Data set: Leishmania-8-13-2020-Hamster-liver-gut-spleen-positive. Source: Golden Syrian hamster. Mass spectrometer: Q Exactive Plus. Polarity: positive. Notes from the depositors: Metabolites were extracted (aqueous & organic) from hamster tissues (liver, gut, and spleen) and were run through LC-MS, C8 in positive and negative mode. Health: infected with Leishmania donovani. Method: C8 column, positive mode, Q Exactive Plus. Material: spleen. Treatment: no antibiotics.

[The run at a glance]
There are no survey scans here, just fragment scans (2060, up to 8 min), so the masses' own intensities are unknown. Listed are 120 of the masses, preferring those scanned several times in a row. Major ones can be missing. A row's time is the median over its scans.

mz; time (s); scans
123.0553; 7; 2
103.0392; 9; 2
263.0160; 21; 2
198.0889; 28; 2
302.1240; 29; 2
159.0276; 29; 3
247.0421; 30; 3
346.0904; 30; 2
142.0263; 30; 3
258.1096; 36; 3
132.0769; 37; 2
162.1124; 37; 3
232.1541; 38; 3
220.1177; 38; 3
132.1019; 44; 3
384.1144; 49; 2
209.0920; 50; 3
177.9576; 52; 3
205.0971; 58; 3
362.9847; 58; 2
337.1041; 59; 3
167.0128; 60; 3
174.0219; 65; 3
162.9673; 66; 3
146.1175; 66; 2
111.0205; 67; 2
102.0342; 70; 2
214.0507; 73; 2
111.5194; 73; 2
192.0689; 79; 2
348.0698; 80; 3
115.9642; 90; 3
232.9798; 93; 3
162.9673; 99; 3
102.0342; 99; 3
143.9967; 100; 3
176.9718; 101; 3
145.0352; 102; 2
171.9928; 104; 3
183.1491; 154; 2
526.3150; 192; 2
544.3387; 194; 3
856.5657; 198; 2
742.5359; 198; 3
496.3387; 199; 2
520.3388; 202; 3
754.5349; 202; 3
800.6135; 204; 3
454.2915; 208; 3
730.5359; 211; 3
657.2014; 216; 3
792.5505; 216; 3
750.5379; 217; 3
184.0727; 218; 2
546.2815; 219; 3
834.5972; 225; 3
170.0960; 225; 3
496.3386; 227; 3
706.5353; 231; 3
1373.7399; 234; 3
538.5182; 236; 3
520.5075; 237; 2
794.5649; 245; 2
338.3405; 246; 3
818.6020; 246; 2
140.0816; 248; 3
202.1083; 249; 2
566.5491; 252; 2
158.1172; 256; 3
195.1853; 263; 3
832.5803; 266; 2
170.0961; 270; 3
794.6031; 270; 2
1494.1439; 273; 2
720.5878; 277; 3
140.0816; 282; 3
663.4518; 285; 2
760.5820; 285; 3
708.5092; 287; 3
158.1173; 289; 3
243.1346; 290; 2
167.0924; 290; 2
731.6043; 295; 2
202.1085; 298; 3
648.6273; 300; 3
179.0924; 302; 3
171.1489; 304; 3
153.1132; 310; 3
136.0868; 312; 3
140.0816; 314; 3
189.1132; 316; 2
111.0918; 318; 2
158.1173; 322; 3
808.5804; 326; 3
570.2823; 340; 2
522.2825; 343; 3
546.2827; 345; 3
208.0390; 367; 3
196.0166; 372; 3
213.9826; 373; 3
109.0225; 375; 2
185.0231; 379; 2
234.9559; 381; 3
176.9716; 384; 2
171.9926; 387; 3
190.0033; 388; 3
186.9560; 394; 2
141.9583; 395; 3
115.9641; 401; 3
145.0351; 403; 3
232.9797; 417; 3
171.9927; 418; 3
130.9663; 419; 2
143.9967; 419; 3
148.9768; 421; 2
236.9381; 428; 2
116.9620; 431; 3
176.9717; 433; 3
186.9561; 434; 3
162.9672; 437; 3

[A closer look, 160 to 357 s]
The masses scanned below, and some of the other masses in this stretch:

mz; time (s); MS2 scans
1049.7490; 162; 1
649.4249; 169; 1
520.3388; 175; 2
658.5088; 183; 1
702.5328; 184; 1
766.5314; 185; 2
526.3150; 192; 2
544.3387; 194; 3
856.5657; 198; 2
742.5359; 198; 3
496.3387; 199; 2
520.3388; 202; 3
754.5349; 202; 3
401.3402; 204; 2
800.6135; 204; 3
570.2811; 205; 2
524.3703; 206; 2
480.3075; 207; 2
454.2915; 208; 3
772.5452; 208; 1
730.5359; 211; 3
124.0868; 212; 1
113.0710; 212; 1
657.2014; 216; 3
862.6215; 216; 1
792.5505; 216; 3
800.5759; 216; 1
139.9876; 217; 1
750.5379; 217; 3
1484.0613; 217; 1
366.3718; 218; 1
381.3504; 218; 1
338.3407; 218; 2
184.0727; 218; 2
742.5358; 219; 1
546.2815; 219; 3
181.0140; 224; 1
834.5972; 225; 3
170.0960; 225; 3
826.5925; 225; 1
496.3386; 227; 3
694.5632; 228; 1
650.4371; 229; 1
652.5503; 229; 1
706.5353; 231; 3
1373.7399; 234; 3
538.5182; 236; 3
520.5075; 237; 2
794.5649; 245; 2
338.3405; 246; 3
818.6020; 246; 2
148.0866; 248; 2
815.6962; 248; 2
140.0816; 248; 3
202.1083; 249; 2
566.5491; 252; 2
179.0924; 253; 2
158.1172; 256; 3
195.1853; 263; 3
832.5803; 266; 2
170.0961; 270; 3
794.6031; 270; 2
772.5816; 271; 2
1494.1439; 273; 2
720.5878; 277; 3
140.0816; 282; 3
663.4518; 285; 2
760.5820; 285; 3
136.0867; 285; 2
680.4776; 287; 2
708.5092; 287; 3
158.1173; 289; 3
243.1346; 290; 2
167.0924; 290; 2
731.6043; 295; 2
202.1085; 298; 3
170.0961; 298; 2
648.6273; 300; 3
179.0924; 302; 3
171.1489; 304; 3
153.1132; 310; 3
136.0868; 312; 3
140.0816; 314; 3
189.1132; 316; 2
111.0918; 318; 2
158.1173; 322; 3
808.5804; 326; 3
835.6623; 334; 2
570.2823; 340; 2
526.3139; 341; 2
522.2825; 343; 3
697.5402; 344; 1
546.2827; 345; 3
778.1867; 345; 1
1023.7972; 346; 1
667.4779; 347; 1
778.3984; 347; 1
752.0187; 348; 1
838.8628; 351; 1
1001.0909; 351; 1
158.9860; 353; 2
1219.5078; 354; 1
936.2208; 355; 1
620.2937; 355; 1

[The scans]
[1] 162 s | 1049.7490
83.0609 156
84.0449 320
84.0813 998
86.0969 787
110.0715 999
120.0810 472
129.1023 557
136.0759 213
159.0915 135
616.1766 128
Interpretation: Small ions: 159.0915 C10H11N2+, 120.0810 C8H10N+, 110.0715 C5H8N3+, 86.0969 C5H12N+, 84.0813 C5H10N+, 84.0449 C4H6NO+, 83.0609 C4H7N2+. Possible markers: 120.0810 (phenylalanine immonium), 110.0715 (histidine immonium), 84.0813 (lysine or pipecolate immonium). No formula scored well. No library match.

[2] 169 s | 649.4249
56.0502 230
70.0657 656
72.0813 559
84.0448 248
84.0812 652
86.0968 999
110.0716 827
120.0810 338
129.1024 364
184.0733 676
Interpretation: Small ions: 120.0810 C8H10N+, 110.0716 C5H8N3+, 86.0968 C5H12N+, 84.0812 C5H10N+, 84.0448 C4H6NO+, 72.0813 C4H10N+, 70.0657 C4H8N+, 56.0502 C3H6N+. Possible markers: 120.0810 (phenylalanine immonium), 110.0716 (histidine immonium), 84.0812 (lysine or pipecolate immonium). No formula scored well. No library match.

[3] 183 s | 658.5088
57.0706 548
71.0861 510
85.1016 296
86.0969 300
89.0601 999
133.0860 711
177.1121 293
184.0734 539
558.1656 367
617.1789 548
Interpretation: Small ions: 89.0601 C4H9O2+, 86.0969 C5H12N+, 85.1016 C6H13+, 71.0861 C5H11+, 57.0706 C4H9+. Possible markers: 89.0601 (polyethylene glycol unit). No formula scored well. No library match.

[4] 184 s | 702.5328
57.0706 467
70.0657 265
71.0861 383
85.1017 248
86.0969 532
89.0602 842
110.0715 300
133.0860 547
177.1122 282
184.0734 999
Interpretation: Small ions: 110.0715 C5H8N3+, 89.0602 C4H9O2+, 86.0969 C5H12N+, 85.1017 C6H13+, 71.0861 C5H11+, 70.0657 C4H8N+, 57.0706 C4H9+. Possible markers: 110.0715 (histidine immonium), 89.0602 (polyethylene glycol unit), 70.0657 (proline immonium). No formula scored well. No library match.

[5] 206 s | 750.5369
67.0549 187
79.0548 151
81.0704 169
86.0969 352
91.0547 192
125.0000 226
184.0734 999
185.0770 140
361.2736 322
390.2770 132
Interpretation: Ion formula probably C43H77NO7P+. Likely class: Glycerophospholipids. This scan alone may not settle the call.
Assigned peaks:
67.0549: C5H7+
79.0548: C6H7+
81.0704: C6H9+
86.0969: C5H12N+
91.0547: C7H7+
125.0000: C2H6O4P+
184.0734: C5H15NO4P+
361.2736: C23H37O3+
390.2770: C20H41NO4P+

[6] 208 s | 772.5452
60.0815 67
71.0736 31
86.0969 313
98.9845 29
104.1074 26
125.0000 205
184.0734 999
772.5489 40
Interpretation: Probably PC 34:3;O, C42H78NO9P, as [M+H]+.
Assigned peaks:
60.0815: C3H10N+
86.0969: C5H12N+
125.0000: C2H6O4P+
184.0734: C5H15NO4P+
772.5489: precursor

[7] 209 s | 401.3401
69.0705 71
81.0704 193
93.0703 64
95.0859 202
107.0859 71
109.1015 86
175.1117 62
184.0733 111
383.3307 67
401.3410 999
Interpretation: Losses from the precursor: H2O to 383.3307. Small ions: 109.1015 C8H13+, 107.0859 C8H11+, 95.0859 C7H11+, 93.0703 C7H9+, 81.0704 C6H9+, 69.0705 C5H9+. No formula scored well. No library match.

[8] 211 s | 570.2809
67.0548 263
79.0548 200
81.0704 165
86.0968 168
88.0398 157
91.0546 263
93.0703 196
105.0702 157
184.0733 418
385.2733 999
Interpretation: Ion formula C28H45NO9P+; adduct and structure open.
Assigned peaks:
67.0548: C5H7+
79.0548: C6H7+
81.0704: C6H9+
86.0968: C5H12N+
88.0398: C3H6NO2+
91.0546: C7H7+
93.0703: C7H9+
105.0702: C8H9+
184.0733: C5H15NO4P+

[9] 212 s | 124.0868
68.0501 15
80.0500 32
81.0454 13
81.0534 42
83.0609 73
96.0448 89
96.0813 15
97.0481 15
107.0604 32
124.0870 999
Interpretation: Ion formula C6H10N3+; adduct and structure open.
Assigned peaks:
68.0501: C4H6N+
80.0500: C5H6N+
81.0454: C4H5N2+
83.0609: C4H7N2+
107.0604: C6H7N2+
124.0870: precursor

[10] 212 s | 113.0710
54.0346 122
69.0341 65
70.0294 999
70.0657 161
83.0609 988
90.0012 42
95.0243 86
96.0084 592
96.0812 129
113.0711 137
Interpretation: C5H9N2O+; most likely C5H8N2O as [M+H]+. No structure assigned.
Assigned peaks:
54.0346: C3H4N+
69.0341: C4H5O+
70.0294: C3H4NO+
70.0657: C4H8N+
83.0609: C4H7N2+
113.0711: precursor

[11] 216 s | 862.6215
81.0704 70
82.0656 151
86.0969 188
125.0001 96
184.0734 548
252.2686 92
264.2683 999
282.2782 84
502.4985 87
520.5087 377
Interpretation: Small ions: 86.0969 C5H12N+, 82.0656 C5H8N+, 81.0704 C6H9+. No formula scored well. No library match.

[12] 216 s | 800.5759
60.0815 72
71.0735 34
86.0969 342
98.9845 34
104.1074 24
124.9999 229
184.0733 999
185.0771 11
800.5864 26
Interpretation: Ion formula probably C44H83NO9P+. Likely class: Glycerophospholipids.
Assigned peaks:
60.0815: C3H10N+
86.0969: C5H12N+
124.9999: C2H6O4P+
184.0733: C5H15NO4P+
800.5864: precursor

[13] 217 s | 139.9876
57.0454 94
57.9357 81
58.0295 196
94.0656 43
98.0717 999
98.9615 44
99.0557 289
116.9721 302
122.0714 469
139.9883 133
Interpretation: No formula scored well. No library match.

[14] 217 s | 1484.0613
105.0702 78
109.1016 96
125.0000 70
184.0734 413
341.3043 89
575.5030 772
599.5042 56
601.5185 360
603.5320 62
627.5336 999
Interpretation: Ion formula C82H153N2O16P2+; adduct and structure open. Another ion of the same compound would help confirm this. Much of the strong signal is not assigned to this ion.

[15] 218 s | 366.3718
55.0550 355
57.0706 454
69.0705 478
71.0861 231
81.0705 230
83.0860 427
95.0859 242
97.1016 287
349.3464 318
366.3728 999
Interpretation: C24H48NO+; most likely C24H47NO as [M+H]+. No structure assigned. Likely class: Fatty Acyls.
Assigned peaks:
55.0550: C4H7+
57.0706: C4H9+
69.0705: C5H9+
71.0861: C5H11+
81.0705: C6H9+
83.0860: C6H11+
95.0859: C7H11+
97.1016: C7H13+
349.3464: C24H45O+
366.3728: precursor

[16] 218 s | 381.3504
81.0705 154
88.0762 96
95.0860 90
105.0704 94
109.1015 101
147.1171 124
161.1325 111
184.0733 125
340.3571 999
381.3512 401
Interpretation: Ion formula C28H45+; adduct and structure open. This scan alone may not settle the call. Much of the strong signal is not assigned to this ion.

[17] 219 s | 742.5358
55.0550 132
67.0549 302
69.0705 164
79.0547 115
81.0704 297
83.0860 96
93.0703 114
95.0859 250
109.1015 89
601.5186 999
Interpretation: PE 36:3, C41H76NO8P, [M+H]+; phosphatidylethanolamine by its class-specific fragments.
Assigned peaks:
55.0550: C4H7+
67.0549: C5H7+
69.0705: C5H9+
79.0547: C6H7+
81.0704: C6H9+
83.0860: C6H11+
93.0703: C7H9+
95.0859: C7H11+
109.1015: C8H13+
601.5186: C39H69O4+

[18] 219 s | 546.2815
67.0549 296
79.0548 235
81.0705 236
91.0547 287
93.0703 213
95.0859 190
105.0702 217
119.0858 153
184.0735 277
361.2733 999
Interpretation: Probably LPS 20:4, C26H44NO9P, as [M+H]+.
Assigned peaks:
67.0549: C5H7+
79.0548: C6H7+
81.0705: C6H9+
91.0547: C7H7+
93.0703: C7H9+
95.0859: C7H11+
105.0702: C8H9+
119.0858: C9H11+
184.0735: C5H15NO4P+
361.2733: C23H37O3+

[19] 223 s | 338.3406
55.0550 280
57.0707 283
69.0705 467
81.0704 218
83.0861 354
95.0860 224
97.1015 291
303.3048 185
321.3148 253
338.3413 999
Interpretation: C22H44NO+; most likely C22H43NO as [M+H]+. No structure assigned. Likely class: Fatty Acyls.
Assigned peaks:
55.0550: C4H7+
57.0707: C4H9+
69.0705: C5H9+
81.0704: C6H9+
83.0861: C6H11+
95.0860: C7H11+
97.1015: C7H13+
303.3048: C22H39+
321.3148: C22H41O+
338.3413: precursor

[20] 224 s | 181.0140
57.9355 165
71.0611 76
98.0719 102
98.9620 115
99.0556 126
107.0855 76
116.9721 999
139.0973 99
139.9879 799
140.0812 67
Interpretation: Reads as inorganic or metal-containing ion.

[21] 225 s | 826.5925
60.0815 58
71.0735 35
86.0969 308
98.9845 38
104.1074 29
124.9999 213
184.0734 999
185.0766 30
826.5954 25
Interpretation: C46H85NO9P+; most likely C46H84NO9P as [M+H]+. No structure assigned.
Assigned peaks:
60.0815: C3H10N+
86.0969: C5H12N+
124.9999: C2H6O4P+
184.0734: C5H15NO4P+
826.5954: precursor

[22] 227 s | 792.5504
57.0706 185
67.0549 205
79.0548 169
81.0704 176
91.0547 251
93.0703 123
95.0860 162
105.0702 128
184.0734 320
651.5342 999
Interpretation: Ion formula C45H79NO8P+; adduct and structure open. Likely class: Glycerophospholipids.
Assigned peaks:
57.0706: C4H9+
67.0549: C5H7+
79.0548: C6H7+
81.0704: C6H9+
91.0547: C7H7+
93.0703: C7H9+
95.0860: C7H11+
105.0702: C8H9+
184.0734: C5H15NO4P+

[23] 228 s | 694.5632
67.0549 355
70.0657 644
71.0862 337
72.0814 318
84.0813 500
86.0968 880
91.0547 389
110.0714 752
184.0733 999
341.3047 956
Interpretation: Small ions: 110.0714 C5H8N3+, 91.0547 C7H7+, 86.0968 C5H12N+, 84.0813 C5H10N+, 72.0814 C4H10N+, 71.0862 C5H11+, 70.0657 C4H8N+, 67.0549 C5H7+. Possible markers: 110.0714 (histidine immonium), 91.0547 (benzyl or tropylium), 84.0813 (lysine or pipecolate immonium). No formula scored well. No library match.

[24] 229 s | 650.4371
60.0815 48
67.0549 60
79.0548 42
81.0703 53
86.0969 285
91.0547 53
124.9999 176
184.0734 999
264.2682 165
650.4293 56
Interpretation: A weak lead: PC 25:1;O, C33H65NO9P, [M]+.
Assigned peaks:
60.0815: C3H10N+
67.0549: C5H7+
79.0548: C6H7+
81.0703: C6H9+
86.0969: C5H12N+
91.0547: C7H7+
124.9999: C2H6O4P+
184.0734: C5H15NO4P+
264.2682: C18H34N+

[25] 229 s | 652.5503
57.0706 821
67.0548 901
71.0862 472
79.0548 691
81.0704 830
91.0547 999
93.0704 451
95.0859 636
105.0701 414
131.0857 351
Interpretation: Ion formula probably C39H74NO6+.
Assigned peaks:
57.0706: C4H9+
67.0548: C5H7+
71.0862: C5H11+
79.0548: C6H7+
81.0704: C6H9+
91.0547: C7H7+
93.0704: C7H9+
95.0859: C7H11+
105.0701: C8H9+
131.0857: C10H11+

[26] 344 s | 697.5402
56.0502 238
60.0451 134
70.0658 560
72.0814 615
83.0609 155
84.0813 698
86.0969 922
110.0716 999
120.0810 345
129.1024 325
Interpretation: Small ions: 120.0810 C8H10N+, 110.0716 C5H8N3+, 86.0969 C5H12N+, 84.0813 C5H10N+, 83.0609 C4H7N2+, 72.0814 C4H10N+, 70.0658 C4H8N+, 60.0451 C2H6NO+, 56.0502 C3H6N+. Possible markers: 120.0810 (phenylalanine immonium), 110.0716 (histidine immonium), 86.0969 (leucine or isoleucine immonium). No formula scored well. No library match.

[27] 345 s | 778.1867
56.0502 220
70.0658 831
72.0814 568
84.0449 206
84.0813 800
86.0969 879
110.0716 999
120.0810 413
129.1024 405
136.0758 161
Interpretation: Small ions: 120.0810 C8H10N+, 110.0716 C5H8N3+, 86.0969 C5H12N+, 84.0813 C5H10N+, 84.0449 C4H6NO+, 72.0814 C4H10N+, 70.0658 C4H8N+, 56.0502 C3H6N+. Possible markers: 120.0810 (phenylalanine immonium), 110.0716 (histidine immonium), 84.0813 (lysine or pipecolate immonium). No formula scored well. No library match.

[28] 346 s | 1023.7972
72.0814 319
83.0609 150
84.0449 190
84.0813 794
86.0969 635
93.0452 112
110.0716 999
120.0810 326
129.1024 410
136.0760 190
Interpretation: Small ions: 120.0810 C8H10N+, 110.0716 C5H8N3+, 93.0452 C5H5N2+, 86.0969 C5H12N+, 84.0813 C5H10N+, 84.0449 C4H6NO+, 83.0609 C4H7N2+, 72.0814 C4H10N+. Possible markers: 120.0810 (phenylalanine immonium), 110.0716 (histidine immonium), 84.0813 (lysine or pipecolate immonium). No formula scored well. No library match.

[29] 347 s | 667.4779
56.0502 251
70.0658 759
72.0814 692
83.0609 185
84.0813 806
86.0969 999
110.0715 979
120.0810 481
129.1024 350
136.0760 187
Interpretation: Small ions: 120.0810 C8H10N+, 110.0715 C5H8N3+, 86.0969 C5H12N+, 84.0813 C5H10N+, 83.0609 C4H7N2+, 72.0814 C4H10N+, 70.0658 C4H8N+, 56.0502 C3H6N+. Possible markers: 120.0810 (phenylalanine immonium), 110.0715 (histidine immonium), 84.0813 (lysine or pipecolate immonium). No formula scored well. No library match.

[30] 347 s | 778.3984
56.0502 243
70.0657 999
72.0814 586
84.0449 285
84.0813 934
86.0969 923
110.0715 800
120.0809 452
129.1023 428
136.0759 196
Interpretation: Small ions: 120.0809 C8H10N+, 110.0715 C5H8N3+, 86.0969 C5H12N+, 84.0813 C5H10N+, 84.0449 C4H6NO+, 72.0814 C4H10N+, 70.0657 C4H8N+, 56.0502 C3H6N+. Possible markers: 120.0809 (phenylalanine immonium), 110.0715 (histidine immonium), 84.0813 (lysine or pipecolate immonium). No formula scored well. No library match.

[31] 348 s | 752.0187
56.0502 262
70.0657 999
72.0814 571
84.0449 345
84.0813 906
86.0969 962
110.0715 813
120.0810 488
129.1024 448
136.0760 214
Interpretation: Small ions: 120.0810 C8H10N+, 110.0715 C5H8N3+, 86.0969 C5H12N+, 84.0813 C5H10N+, 84.0449 C4H6NO+, 72.0814 C4H10N+, 70.0657 C4H8N+, 56.0502 C3H6N+. Possible markers: 120.0810 (phenylalanine immonium), 110.0715 (histidine immonium), 84.0813 (lysine or pipecolate immonium). No formula scored well. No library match.

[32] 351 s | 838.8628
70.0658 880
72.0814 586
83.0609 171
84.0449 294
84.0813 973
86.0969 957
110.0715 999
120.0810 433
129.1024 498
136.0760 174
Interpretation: Small ions: 120.0810 C8H10N+, 110.0715 C5H8N3+, 86.0969 C5H12N+, 84.0813 C5H10N+, 84.0449 C4H6NO+, 83.0609 C4H7N2+, 72.0814 C4H10N+, 70.0658 C4H8N+. Possible markers: 120.0810 (phenylalanine immonium), 110.0715 (histidine immonium), 84.0813 (lysine or pipecolate immonium). No formula scored well. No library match.

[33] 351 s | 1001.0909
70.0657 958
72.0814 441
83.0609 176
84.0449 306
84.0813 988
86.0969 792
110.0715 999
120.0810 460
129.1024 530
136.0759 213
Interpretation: Small ions: 120.0810 C8H10N+, 110.0715 C5H8N3+, 86.0969 C5H12N+, 84.0813 C5H10N+, 84.0449 C4H6NO+, 83.0609 C4H7N2+, 72.0814 C4H10N+, 70.0657 C4H8N+. Possible markers: 120.0810 (phenylalanine immonium), 110.0715 (histidine immonium), 84.0813 (lysine or pipecolate immonium). No formula scored well. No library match.

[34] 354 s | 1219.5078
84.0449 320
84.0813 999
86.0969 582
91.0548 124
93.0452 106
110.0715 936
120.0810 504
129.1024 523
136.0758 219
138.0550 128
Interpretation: Small ions: 120.0810 C8H10N+, 110.0715 C5H8N3+, 93.0452 C5H5N2+, 91.0548 C7H7+, 86.0969 C5H12N+, 84.0813 C5H10N+, 84.0449 C4H6NO+. Possible markers: 120.0810 (phenylalanine immonium), 110.0715 (histidine immonium), 84.0813 (lysine or pipecolate immonium). No formula scored well. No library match.

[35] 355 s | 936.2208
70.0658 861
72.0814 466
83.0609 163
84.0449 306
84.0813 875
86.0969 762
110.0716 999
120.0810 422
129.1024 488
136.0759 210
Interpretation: Small ions: 120.0810 C8H10N+, 110.0716 C5H8N3+, 86.0969 C5H12N+, 84.0813 C5H10N+, 84.0449 C4H6NO+, 83.0609 C4H7N2+, 72.0814 C4H10N+, 70.0658 C4H8N+. Possible markers: 120.0810 (phenylalanine immonium), 110.0716 (histidine immonium), 86.0969 (leucine or isoleucine immonium). No formula scored well. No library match.

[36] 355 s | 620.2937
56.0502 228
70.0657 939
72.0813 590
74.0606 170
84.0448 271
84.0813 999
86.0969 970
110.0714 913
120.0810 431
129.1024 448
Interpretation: Small ions: 120.0810 C8H10N+, 110.0714 C5H8N3+, 86.0969 C5H12N+, 84.0813 C5H10N+, 84.0448 C4H6NO+, 74.0606 C3H8NO+, 72.0813 C4H10N+, 70.0657 C4H8N+, 56.0502 C3H6N+. Possible markers: 120.0810 (phenylalanine immonium), 110.0714 (histidine immonium), 84.0813 (lysine or pipecolate immonium). No formula scored well. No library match.

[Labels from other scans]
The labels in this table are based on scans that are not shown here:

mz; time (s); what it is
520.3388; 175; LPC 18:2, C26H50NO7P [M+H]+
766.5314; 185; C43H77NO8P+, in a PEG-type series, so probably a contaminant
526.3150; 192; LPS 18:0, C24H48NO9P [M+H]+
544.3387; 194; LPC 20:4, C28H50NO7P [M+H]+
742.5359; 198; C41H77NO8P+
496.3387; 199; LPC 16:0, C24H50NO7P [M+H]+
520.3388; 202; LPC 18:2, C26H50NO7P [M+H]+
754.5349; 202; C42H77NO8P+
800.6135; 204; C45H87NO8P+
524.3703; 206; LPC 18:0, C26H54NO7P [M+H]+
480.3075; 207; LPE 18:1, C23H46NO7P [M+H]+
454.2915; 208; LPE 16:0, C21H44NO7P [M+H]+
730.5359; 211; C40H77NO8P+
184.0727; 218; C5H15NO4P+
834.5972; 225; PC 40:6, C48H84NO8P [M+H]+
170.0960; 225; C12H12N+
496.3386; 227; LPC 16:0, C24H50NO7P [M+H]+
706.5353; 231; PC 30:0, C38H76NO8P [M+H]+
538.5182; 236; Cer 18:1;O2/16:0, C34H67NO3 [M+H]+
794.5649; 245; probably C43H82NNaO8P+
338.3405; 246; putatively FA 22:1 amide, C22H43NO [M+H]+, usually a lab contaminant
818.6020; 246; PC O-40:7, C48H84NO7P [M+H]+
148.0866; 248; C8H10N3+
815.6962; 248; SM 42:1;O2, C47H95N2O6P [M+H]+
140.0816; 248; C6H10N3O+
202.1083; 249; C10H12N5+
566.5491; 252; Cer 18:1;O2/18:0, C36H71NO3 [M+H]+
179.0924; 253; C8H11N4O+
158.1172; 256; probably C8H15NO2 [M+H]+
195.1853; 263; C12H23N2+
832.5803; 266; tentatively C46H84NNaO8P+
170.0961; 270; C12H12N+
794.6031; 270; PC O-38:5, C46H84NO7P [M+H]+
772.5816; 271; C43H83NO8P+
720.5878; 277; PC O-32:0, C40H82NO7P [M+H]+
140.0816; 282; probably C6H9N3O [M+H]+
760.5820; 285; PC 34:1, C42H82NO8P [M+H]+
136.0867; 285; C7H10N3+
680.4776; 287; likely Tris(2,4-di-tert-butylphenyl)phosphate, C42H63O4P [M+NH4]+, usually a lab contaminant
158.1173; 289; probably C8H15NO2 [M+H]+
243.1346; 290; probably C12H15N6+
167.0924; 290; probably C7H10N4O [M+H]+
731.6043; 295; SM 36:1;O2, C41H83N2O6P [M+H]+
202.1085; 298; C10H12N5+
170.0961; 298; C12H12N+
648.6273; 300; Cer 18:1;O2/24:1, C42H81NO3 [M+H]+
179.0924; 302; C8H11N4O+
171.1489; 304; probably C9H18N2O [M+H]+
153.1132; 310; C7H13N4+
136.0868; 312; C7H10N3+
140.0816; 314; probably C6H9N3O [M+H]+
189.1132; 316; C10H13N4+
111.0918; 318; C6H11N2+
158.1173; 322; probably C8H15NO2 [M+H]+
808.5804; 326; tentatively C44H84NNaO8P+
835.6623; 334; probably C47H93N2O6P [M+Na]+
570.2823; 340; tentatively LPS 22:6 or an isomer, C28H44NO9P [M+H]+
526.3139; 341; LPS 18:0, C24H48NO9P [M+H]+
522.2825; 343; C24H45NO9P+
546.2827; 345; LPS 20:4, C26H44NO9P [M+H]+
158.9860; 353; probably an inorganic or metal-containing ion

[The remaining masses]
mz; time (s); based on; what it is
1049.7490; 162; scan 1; unassigned
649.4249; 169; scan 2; unassigned
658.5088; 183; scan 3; unassigned
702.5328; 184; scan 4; unassigned
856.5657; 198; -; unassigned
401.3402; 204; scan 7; unassigned
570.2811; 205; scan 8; C28H45NO9P+
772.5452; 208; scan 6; likely PC 34:3;O, C42H78NO9P [M+H]+
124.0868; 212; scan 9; C6H10N3+
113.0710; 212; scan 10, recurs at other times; probably C5H8N2O [M+H]+ (perhaps background, or a peak's tail)
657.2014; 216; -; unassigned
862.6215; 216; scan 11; unassigned
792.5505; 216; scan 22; C45H79NO8P+
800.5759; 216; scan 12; tentatively C44H83NO9P+
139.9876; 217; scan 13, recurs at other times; unassigned (perhaps background, or a peak's tail)
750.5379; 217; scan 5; tentatively C43H77NO7P+
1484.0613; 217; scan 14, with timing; probably [2M+H]+ of the molecule that gives 742.5358 (PE 36:3)
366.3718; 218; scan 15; probably C24H47NO [M+H]+
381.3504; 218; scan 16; probably C28H45+ (the spectrum may be mixed)
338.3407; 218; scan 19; probably C22H43NO [M+H]+
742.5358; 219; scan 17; PE 36:3, C41H76NO8P [M+H]+
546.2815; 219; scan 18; likely LPS 20:4, C26H44NO9P [M+H]+
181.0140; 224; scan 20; probably an inorganic or metal-containing ion
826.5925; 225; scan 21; probably C46H84NO9P [M+H]+
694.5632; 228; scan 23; unassigned
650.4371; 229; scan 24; tentatively PC 25:1;O, C33H65NO9P [M]+
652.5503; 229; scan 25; tentatively C39H74NO6+
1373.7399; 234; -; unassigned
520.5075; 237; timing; probably [M+H-H2O]+ of the molecule that gives 538.5182 (Cer 18:1;O2/16:0)
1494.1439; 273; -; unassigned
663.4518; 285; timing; probably [M+H]+ of the molecule that gives 680.4776 (likely Tris(2,4-di-tert-butylphenyl)phosphate), usually a lab contaminant
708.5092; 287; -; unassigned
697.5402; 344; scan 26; unassigned
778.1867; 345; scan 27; unassigned
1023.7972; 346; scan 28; unassigned
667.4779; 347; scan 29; unassigned
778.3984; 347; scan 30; unassigned
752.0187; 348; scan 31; unassigned
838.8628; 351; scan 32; unassigned
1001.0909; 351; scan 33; unassigned
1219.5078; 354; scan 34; unassigned
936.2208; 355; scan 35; unassigned
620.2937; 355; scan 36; unassigned

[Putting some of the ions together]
- At 219 s, 2 masses probably come from one molecule, PE 36:3 (C41H76NO8P): 742.5358 [M+H]+ and 1484.0613 [2M+H]+.
- At 236 s, 2 masses probably come from one molecule, Cer 18:1;O2/16:0 (C34H67NO3): 538.5182 [M+H]+ and 520.5075 [M+H-H2O]+.
- At 287 s, 2 masses probably come from one molecule, likely Tris(2,4-di-tert-butylphenyl)phosphate (C42H63O4P), usually a lab contaminant: 680.4776 [M+NH4]+ and 663.4518 [M+H]+.